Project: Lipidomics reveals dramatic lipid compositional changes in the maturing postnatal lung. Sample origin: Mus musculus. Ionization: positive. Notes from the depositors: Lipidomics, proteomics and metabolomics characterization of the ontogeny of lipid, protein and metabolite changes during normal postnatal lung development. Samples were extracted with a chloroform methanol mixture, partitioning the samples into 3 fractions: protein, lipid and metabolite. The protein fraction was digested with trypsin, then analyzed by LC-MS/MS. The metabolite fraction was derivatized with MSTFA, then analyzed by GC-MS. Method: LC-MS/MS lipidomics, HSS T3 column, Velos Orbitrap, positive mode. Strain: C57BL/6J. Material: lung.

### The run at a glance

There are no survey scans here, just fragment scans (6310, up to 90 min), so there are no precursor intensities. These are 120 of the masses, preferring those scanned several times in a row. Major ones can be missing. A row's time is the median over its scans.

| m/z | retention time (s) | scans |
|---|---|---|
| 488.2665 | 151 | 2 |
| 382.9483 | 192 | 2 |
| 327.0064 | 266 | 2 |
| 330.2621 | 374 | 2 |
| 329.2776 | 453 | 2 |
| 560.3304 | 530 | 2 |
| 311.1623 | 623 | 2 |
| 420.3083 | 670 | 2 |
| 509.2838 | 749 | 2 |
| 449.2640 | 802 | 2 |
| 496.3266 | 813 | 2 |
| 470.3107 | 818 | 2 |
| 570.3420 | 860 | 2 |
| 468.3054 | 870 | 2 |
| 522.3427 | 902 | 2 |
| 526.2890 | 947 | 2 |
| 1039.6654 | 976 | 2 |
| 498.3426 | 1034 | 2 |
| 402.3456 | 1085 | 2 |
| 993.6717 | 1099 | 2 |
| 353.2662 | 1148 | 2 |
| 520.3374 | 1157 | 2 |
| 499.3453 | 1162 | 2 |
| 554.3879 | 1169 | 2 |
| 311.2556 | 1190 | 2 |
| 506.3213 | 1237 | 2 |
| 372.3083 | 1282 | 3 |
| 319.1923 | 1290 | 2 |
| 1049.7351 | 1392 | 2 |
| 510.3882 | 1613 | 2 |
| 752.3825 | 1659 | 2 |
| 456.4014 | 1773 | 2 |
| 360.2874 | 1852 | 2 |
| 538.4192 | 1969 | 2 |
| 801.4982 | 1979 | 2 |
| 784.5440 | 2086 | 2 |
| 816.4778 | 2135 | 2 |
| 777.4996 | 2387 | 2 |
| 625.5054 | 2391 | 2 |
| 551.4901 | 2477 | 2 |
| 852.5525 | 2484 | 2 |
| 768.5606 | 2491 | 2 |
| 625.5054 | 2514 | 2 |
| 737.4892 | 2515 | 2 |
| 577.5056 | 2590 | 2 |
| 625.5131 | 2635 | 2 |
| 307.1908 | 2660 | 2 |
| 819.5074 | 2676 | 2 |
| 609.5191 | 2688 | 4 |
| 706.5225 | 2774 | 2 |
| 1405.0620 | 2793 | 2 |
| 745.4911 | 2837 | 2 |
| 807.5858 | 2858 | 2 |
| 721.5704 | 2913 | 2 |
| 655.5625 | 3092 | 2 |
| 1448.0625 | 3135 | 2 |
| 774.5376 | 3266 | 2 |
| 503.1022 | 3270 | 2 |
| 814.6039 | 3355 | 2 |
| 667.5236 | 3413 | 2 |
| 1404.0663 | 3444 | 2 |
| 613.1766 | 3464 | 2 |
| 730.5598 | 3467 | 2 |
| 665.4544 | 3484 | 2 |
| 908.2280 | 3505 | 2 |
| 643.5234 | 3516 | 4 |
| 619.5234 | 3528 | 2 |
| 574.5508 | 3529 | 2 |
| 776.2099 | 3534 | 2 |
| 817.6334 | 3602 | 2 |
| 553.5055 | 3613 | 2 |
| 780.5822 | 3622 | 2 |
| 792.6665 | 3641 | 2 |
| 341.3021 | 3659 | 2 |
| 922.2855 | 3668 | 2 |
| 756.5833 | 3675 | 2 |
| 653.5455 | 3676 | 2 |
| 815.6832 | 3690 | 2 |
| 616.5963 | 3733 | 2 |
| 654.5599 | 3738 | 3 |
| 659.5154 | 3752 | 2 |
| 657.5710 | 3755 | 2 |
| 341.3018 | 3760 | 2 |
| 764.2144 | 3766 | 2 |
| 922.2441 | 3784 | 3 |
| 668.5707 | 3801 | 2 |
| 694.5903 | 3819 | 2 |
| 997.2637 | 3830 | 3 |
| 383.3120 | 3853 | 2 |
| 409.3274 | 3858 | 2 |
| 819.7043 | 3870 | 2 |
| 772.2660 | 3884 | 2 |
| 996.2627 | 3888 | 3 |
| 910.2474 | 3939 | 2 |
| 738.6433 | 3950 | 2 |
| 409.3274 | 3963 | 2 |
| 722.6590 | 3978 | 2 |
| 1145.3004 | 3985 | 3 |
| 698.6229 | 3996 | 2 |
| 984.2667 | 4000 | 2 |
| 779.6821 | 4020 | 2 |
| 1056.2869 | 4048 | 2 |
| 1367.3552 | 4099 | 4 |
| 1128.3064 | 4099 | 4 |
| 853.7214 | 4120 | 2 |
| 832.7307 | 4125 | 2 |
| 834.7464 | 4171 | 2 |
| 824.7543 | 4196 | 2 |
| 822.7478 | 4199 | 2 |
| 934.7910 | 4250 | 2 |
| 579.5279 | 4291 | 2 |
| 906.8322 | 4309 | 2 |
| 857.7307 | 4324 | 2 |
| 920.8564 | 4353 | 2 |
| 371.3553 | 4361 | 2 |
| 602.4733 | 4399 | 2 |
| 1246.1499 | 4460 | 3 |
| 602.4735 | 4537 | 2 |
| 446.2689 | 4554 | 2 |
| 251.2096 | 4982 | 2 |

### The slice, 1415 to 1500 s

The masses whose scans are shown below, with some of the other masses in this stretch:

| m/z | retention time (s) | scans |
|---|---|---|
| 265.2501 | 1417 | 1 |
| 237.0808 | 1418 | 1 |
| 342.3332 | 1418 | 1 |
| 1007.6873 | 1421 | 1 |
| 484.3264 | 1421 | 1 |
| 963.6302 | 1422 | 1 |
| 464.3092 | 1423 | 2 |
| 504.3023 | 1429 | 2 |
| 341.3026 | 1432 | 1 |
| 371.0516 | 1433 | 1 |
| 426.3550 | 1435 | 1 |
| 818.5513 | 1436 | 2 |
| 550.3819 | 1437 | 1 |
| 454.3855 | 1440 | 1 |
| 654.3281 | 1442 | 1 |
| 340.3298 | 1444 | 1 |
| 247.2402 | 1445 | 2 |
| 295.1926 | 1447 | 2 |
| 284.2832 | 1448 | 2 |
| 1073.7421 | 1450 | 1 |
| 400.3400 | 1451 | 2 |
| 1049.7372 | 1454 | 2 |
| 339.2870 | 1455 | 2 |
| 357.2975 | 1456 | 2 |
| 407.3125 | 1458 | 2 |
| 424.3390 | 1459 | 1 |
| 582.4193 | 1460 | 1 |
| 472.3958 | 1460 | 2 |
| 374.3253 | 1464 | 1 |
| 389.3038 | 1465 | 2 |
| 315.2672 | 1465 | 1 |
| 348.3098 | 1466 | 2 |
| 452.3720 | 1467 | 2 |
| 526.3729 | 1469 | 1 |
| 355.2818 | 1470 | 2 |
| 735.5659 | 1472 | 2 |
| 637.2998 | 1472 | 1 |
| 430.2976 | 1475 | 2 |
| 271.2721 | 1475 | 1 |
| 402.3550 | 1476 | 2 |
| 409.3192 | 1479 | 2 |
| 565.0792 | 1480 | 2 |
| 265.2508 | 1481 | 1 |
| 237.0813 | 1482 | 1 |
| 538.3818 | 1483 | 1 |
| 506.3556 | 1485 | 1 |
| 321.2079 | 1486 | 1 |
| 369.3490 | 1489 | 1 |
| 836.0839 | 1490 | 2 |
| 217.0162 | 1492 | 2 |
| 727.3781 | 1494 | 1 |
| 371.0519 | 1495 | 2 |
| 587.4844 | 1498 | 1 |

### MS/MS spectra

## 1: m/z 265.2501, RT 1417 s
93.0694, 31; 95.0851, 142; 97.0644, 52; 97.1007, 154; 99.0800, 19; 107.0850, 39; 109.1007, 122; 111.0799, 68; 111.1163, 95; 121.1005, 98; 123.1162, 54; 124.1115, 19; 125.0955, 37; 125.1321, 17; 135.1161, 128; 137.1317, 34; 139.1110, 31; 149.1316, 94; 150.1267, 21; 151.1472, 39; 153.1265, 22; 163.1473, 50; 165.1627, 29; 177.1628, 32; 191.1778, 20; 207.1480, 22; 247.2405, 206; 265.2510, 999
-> Ion formula C18H33O+; adduct and structure open. Class: Fatty Acyls.
Peaks:
  93.0694 C7H9+
  95.0851 C7H11+
  97.0644 C6H9O+
  97.1007 C7H13+
  99.0800 C6H11O+
  107.0850 C8H11+
  109.1007 C8H13+
  111.0799 C7H11O+
  111.1163 C8H15+
  121.1005 C9H13+
  123.1162 C9H15+
  125.0955 C8H13O+
  125.1321 C9H17+
  135.1161 C10H15+
  137.1317 C10H17+
  139.1110 C9H15O+
  149.1316 C11H17+
  151.1472 C11H19+
  153.1265 C10H17O+
  163.1473 C12H19+
  165.1627 C12H21+
  177.1628 C13H21+
  191.1778 C14H23+
  247.2405 C18H31+
  265.2510 precursor

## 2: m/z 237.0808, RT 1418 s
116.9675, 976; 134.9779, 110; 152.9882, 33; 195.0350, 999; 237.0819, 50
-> Reads as inorganic or metal-containing ion.

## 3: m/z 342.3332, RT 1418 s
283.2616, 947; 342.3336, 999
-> Likely hexadecanoylcholine, CCCCCCCCCCCCCCCC(=O)OCC[N+](C)(C)C or a close isomer (C21H44NO2, [M]+).
Peaks:
  283.2616 C18H35O2+
  342.3336 precursor

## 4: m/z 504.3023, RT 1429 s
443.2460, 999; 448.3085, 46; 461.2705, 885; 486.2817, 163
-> Ion formula C23H48NNaO7P+; adduct and structure open. A better scan would help confirm this. Some main peaks are unassigned, so the spectrum may be mixed.

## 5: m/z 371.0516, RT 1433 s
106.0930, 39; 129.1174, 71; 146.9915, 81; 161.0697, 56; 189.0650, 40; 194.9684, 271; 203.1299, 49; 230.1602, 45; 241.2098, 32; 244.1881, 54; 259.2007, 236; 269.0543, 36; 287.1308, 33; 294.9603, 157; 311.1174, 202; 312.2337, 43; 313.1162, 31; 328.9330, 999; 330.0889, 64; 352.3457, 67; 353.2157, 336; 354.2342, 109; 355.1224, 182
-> Reads as metal adduct ion. A better scan would help confirm this.

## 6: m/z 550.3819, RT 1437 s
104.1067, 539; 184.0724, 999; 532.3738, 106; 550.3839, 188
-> Level 3: LPC 20:1 | C28H56NO7P | [M+H]+.
Peaks:
  104.1067 C5H14NO+
  184.0724 C5H15NO4P+
  532.3738 C28H55NO6P+
  550.3839 precursor

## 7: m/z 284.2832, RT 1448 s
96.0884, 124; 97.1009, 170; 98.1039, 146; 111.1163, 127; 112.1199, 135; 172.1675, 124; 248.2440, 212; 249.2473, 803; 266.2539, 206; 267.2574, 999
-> Mass differences fit NH3 to 267.2574, H2O + NH3 to 249.2473.

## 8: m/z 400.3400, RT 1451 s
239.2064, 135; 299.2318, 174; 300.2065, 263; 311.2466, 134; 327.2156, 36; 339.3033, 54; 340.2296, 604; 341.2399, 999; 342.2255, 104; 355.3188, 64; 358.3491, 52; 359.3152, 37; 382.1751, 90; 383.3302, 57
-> Ion formula C23H46NO4+; adduct and structure open. A better scan would help confirm this. Some main peaks are unassigned, so the spectrum may be mixed.

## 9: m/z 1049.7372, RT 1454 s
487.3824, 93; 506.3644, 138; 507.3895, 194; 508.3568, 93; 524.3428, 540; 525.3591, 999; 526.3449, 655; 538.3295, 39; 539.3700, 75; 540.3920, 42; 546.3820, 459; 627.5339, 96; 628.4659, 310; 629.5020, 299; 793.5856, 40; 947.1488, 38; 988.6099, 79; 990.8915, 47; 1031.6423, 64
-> Tentative composition C52H109N2O14P2+. What was isolated is the M+2 isotope of that ion.

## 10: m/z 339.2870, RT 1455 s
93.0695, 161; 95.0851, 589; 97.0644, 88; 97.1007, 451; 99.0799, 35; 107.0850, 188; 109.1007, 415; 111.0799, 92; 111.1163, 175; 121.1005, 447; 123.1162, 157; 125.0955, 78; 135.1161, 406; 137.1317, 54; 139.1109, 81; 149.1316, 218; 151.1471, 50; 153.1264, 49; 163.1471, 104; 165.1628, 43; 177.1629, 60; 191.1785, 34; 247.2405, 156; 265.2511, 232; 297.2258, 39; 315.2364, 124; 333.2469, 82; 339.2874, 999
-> Ion formula C21H39O3+; adduct and structure open.
Peaks:
  93.0695 C7H9+
  95.0851 C7H11+
  97.0644 C6H9O+
  97.1007 C7H13+
  99.0799 C6H11O+
  107.0850 C8H11+
  109.1007 C8H13+
  111.0799 C7H11O+
  111.1163 C8H15+
  121.1005 C9H13+
  123.1162 C9H15+
  125.0955 C8H13O+
  135.1161 C10H15+
  137.1317 C10H17+
  139.1109 C9H15O+
  149.1316 C11H17+
  151.1471 C11H19+
  153.1264 C10H17O+
  163.1471 C12H19+
  165.1628 C12H21+
  177.1629 C13H21+
  191.1785 C14H23+
  247.2405 C18H31+
  265.2511 C18H33O+
  339.2874 precursor

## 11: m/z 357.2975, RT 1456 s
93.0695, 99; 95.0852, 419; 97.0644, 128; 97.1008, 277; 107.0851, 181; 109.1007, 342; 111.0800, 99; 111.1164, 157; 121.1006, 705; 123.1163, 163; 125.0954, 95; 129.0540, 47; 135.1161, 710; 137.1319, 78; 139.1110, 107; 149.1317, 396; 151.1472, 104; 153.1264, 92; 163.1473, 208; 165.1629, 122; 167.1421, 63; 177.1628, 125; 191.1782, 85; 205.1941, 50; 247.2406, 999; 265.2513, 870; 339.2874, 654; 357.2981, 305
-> C21H40O4, seen as [M+H]+: MG 18:1. The chain is known only by its carbons and double bonds. Compound class: monoacylglycerol.
Peaks:
  93.0695 C7H9+
  95.0852 C7H11+
  97.0644 C6H9O+
  97.1008 C7H13+
  107.0851 C8H11+
  109.1007 C8H13+
  111.0800 C7H11O+
  111.1164 C8H15+
  121.1006 C9H13+
  123.1163 C9H15+
  125.0954 C8H13O+
  135.1161 C10H15+
  137.1319 C10H17+
  139.1110 C9H15O+
  149.1317 C11H17+
  151.1472 C11H19+
  153.1264 C10H17O+
  163.1473 C12H19+
  165.1629 C12H21+
  167.1421 C11H19O+
  177.1628 C13H21+
  191.1782 C14H23+
  247.2406 C18H31+
  265.2513 C18H33O+
  339.2874 C21H39O3+
  357.2981 precursor

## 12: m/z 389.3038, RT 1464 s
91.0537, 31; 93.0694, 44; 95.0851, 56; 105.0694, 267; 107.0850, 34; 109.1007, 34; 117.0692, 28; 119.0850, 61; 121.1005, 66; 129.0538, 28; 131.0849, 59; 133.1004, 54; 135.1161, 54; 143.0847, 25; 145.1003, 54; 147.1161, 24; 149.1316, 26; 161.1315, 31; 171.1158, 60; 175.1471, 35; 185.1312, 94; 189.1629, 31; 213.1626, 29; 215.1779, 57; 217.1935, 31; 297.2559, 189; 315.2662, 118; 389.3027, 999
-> Ion formula C25H41O3+; adduct and structure open.
Peaks:
  91.0537 C7H7+
  93.0694 C7H9+
  95.0851 C7H11+
  105.0694 C8H9+
  107.0850 C8H11+
  109.1007 C8H13+
  117.0692 C9H9+
  119.0850 C9H11+
  121.1005 C9H13+
  129.0538 C6H9O3+
  131.0849 C10H11+
  133.1004 C10H13+
  135.1161 C10H15+
  143.0847 C11H11+
  145.1003 C11H13+
  147.1161 C11H15+
  149.1316 C11H17+
  161.1315 C12H17+
  171.1158 C13H15+
  175.1471 C13H19+
  185.1312 C14H17+
  189.1629 C14H21+
  213.1626 C16H21+
  215.1779 C16H23+
  217.1935 C16H25+
  297.2559 C22H33+
  315.2662 C22H35O+
  389.3027 precursor

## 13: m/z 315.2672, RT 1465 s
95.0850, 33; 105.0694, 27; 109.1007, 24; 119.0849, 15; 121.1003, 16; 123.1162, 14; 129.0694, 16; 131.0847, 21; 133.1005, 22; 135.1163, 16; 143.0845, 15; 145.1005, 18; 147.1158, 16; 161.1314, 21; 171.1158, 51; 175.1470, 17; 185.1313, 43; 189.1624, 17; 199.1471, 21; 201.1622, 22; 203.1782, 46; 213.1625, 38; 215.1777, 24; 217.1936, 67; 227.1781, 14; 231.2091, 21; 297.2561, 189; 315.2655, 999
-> Ion formula C22H35O+; adduct and structure open.
Peaks:
  95.0850 C7H11+
  105.0694 C8H9+
  109.1007 C8H13+
  119.0849 C9H11+
  121.1003 C9H13+
  123.1162 C9H15+
  129.0694 C10H9+
  131.0847 C10H11+
  133.1005 C10H13+
  135.1163 C10H15+
  143.0845 C11H11+
  145.1005 C11H13+
  147.1158 C11H15+
  161.1314 C12H17+
  171.1158 C13H15+
  175.1470 C13H19+
  185.1313 C14H17+
  189.1624 C14H21+
  199.1471 C15H19+
  201.1622 C15H21+
  203.1782 C15H23+
  213.1625 C16H21+
  215.1777 C16H23+
  217.1936 C16H25+
  227.1781 C17H23+
  231.2091 C17H27+
  297.2561 C22H33+
  315.2655 precursor

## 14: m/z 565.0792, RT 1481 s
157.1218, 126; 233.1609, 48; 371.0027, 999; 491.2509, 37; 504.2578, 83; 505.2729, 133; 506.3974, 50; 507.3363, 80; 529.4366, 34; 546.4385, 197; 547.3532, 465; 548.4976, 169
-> [M+H]+ of C16H26N2O16P2; a weak lead is dTDP-D-glucose, Cc1cn(C2CC(O)C(COP(=O)(O)OP(=O)(O)OC3OC(CO)C(O)C(O)C3O)O2)c(=O)[nH]c1=O or something close to it.
Peaks:
  157.1218 C9H17O2+
  371.0027 C9H13N2O10P2+

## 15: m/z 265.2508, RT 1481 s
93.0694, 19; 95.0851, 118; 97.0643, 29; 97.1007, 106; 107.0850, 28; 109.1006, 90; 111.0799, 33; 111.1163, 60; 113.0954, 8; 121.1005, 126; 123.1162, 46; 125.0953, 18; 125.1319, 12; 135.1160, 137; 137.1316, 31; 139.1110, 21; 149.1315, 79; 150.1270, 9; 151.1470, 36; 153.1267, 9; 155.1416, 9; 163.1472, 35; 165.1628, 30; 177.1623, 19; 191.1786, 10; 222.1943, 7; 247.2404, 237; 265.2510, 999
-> Ion formula C18H33O+; adduct and structure open. Class: Fatty Acyls.
Peaks:
  93.0694 C7H9+
  95.0851 C7H11+
  97.0643 C6H9O+
  97.1007 C7H13+
  107.0850 C8H11+
  109.1006 C8H13+
  111.0799 C7H11O+
  111.1163 C8H15+
  121.1005 C9H13+
  123.1162 C9H15+
  125.0953 C8H13O+
  125.1319 C9H17+
  135.1160 C10H15+
  137.1316 C10H17+
  139.1110 C9H15O+
  149.1315 C11H17+
  151.1470 C11H19+
  163.1472 C12H19+
  165.1628 C12H21+
  177.1623 C13H21+
  191.1786 C14H23+
  247.2404 C18H31+
  265.2510 precursor

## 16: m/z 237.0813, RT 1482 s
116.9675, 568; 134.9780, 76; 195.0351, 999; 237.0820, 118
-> Reads as inorganic or metal-containing ion.

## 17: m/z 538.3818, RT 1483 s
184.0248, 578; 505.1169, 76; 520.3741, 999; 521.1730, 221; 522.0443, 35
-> Tentative composition C27H57NO7P+. A better scan would help confirm this.
Peaks:
  520.3741 C27H55NO6P+

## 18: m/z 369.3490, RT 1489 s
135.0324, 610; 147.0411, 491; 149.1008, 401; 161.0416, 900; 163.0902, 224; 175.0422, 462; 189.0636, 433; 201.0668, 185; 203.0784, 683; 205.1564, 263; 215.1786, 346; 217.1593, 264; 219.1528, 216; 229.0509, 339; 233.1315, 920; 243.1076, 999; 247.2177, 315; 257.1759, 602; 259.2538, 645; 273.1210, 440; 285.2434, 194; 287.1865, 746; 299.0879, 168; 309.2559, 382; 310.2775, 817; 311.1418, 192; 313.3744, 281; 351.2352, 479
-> Ion formula C27H45+; adduct and structure open. A better scan would help confirm this. Some main peaks are unassigned, so the spectrum may be mixed.

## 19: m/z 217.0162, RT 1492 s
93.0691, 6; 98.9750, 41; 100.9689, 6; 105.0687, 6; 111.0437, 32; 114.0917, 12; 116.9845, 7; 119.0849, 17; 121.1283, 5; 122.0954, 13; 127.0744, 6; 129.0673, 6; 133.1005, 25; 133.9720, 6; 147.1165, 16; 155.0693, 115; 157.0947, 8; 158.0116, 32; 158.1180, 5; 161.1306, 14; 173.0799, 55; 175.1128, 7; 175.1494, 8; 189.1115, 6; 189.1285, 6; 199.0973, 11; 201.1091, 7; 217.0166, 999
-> Small ions: 111.0437 C6H7O2+.

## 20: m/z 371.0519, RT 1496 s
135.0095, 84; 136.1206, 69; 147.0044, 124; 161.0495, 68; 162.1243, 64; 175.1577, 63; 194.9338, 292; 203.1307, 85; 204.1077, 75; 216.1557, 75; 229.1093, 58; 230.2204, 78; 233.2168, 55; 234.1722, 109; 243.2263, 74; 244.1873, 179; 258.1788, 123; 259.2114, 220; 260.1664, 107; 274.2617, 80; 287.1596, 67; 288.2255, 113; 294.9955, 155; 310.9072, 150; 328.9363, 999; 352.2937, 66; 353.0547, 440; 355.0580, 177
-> Reads as metal adduct ion. A better scan would help confirm this.

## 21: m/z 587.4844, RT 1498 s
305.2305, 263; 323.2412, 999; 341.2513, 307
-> Candidate ion formulas, none certain: C35H63N4O3+, score 0.14.

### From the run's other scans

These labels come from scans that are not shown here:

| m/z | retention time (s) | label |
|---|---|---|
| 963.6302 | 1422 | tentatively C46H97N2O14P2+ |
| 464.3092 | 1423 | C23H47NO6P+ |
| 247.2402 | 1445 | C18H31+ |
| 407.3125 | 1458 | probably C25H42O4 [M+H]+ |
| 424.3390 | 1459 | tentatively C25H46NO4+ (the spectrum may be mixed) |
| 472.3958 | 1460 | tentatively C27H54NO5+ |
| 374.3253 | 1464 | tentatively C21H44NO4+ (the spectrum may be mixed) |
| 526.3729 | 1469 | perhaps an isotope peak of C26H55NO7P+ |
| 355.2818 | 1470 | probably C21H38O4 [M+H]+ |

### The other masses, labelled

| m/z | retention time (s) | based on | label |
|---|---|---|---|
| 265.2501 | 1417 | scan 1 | C18H33O+ |
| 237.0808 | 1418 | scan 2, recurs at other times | probably an inorganic or metal-containing ion (perhaps background, or a peak's tail) |
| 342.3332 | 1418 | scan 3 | likely hexadecanoylcholine or an isomer, C21H44NO2 [M]+ |
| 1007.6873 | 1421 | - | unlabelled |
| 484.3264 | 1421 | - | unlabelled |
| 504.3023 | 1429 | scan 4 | probably C23H48NNaO7P+ (the spectrum may be mixed) |
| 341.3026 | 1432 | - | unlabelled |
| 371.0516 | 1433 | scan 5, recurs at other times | probably a metal adduct ion (perhaps background, or a peak's tail) |
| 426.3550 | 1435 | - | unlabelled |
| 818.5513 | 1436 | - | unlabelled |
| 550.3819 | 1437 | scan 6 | LPC 20:1, C28H56NO7P [M+H]+ |
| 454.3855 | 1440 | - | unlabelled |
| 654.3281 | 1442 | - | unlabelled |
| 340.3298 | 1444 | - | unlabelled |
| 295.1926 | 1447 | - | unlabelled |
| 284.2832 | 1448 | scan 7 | unlabelled |
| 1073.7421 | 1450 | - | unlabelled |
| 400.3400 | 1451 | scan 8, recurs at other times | probably C23H46NO4+ (the spectrum may be mixed) (perhaps background, or a peak's tail) |
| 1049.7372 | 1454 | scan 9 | perhaps an isotope peak of C52H109N2O14P2+ |
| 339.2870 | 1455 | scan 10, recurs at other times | C21H39O3+ (perhaps background, or a peak's tail) |
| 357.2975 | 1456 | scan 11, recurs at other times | putatively MG 18:1, C21H40O4 [M+H]+ (perhaps background, or a peak's tail) |
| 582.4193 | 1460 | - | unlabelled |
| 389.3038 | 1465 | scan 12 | C25H41O3+ |
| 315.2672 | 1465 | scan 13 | C22H35O+ |
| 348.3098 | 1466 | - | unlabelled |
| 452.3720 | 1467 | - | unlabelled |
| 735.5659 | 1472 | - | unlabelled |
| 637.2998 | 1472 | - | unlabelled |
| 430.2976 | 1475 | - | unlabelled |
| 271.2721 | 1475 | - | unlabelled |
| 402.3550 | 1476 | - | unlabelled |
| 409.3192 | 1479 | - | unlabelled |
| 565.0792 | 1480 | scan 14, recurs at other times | tentatively dTDP-D-glucose or an isomer, C16H26N2O16P2 [M+H]+ (perhaps background, or a peak's tail) |
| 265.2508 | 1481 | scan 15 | C18H33O+ |
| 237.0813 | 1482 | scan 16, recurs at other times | probably an inorganic or metal-containing ion (perhaps background, or a peak's tail) |
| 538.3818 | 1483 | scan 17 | tentatively C27H57NO7P+ |
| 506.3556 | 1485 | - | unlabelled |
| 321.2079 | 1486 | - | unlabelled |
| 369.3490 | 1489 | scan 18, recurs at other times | probably C27H45+ (the spectrum may be mixed) (perhaps background, or a peak's tail) |
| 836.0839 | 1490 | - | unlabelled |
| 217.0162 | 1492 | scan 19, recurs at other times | unlabelled (perhaps background, or a peak's tail) |
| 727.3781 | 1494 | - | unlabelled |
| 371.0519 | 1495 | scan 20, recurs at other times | probably a metal adduct ion (perhaps background, or a peak's tail) |
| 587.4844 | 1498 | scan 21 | unlabelled |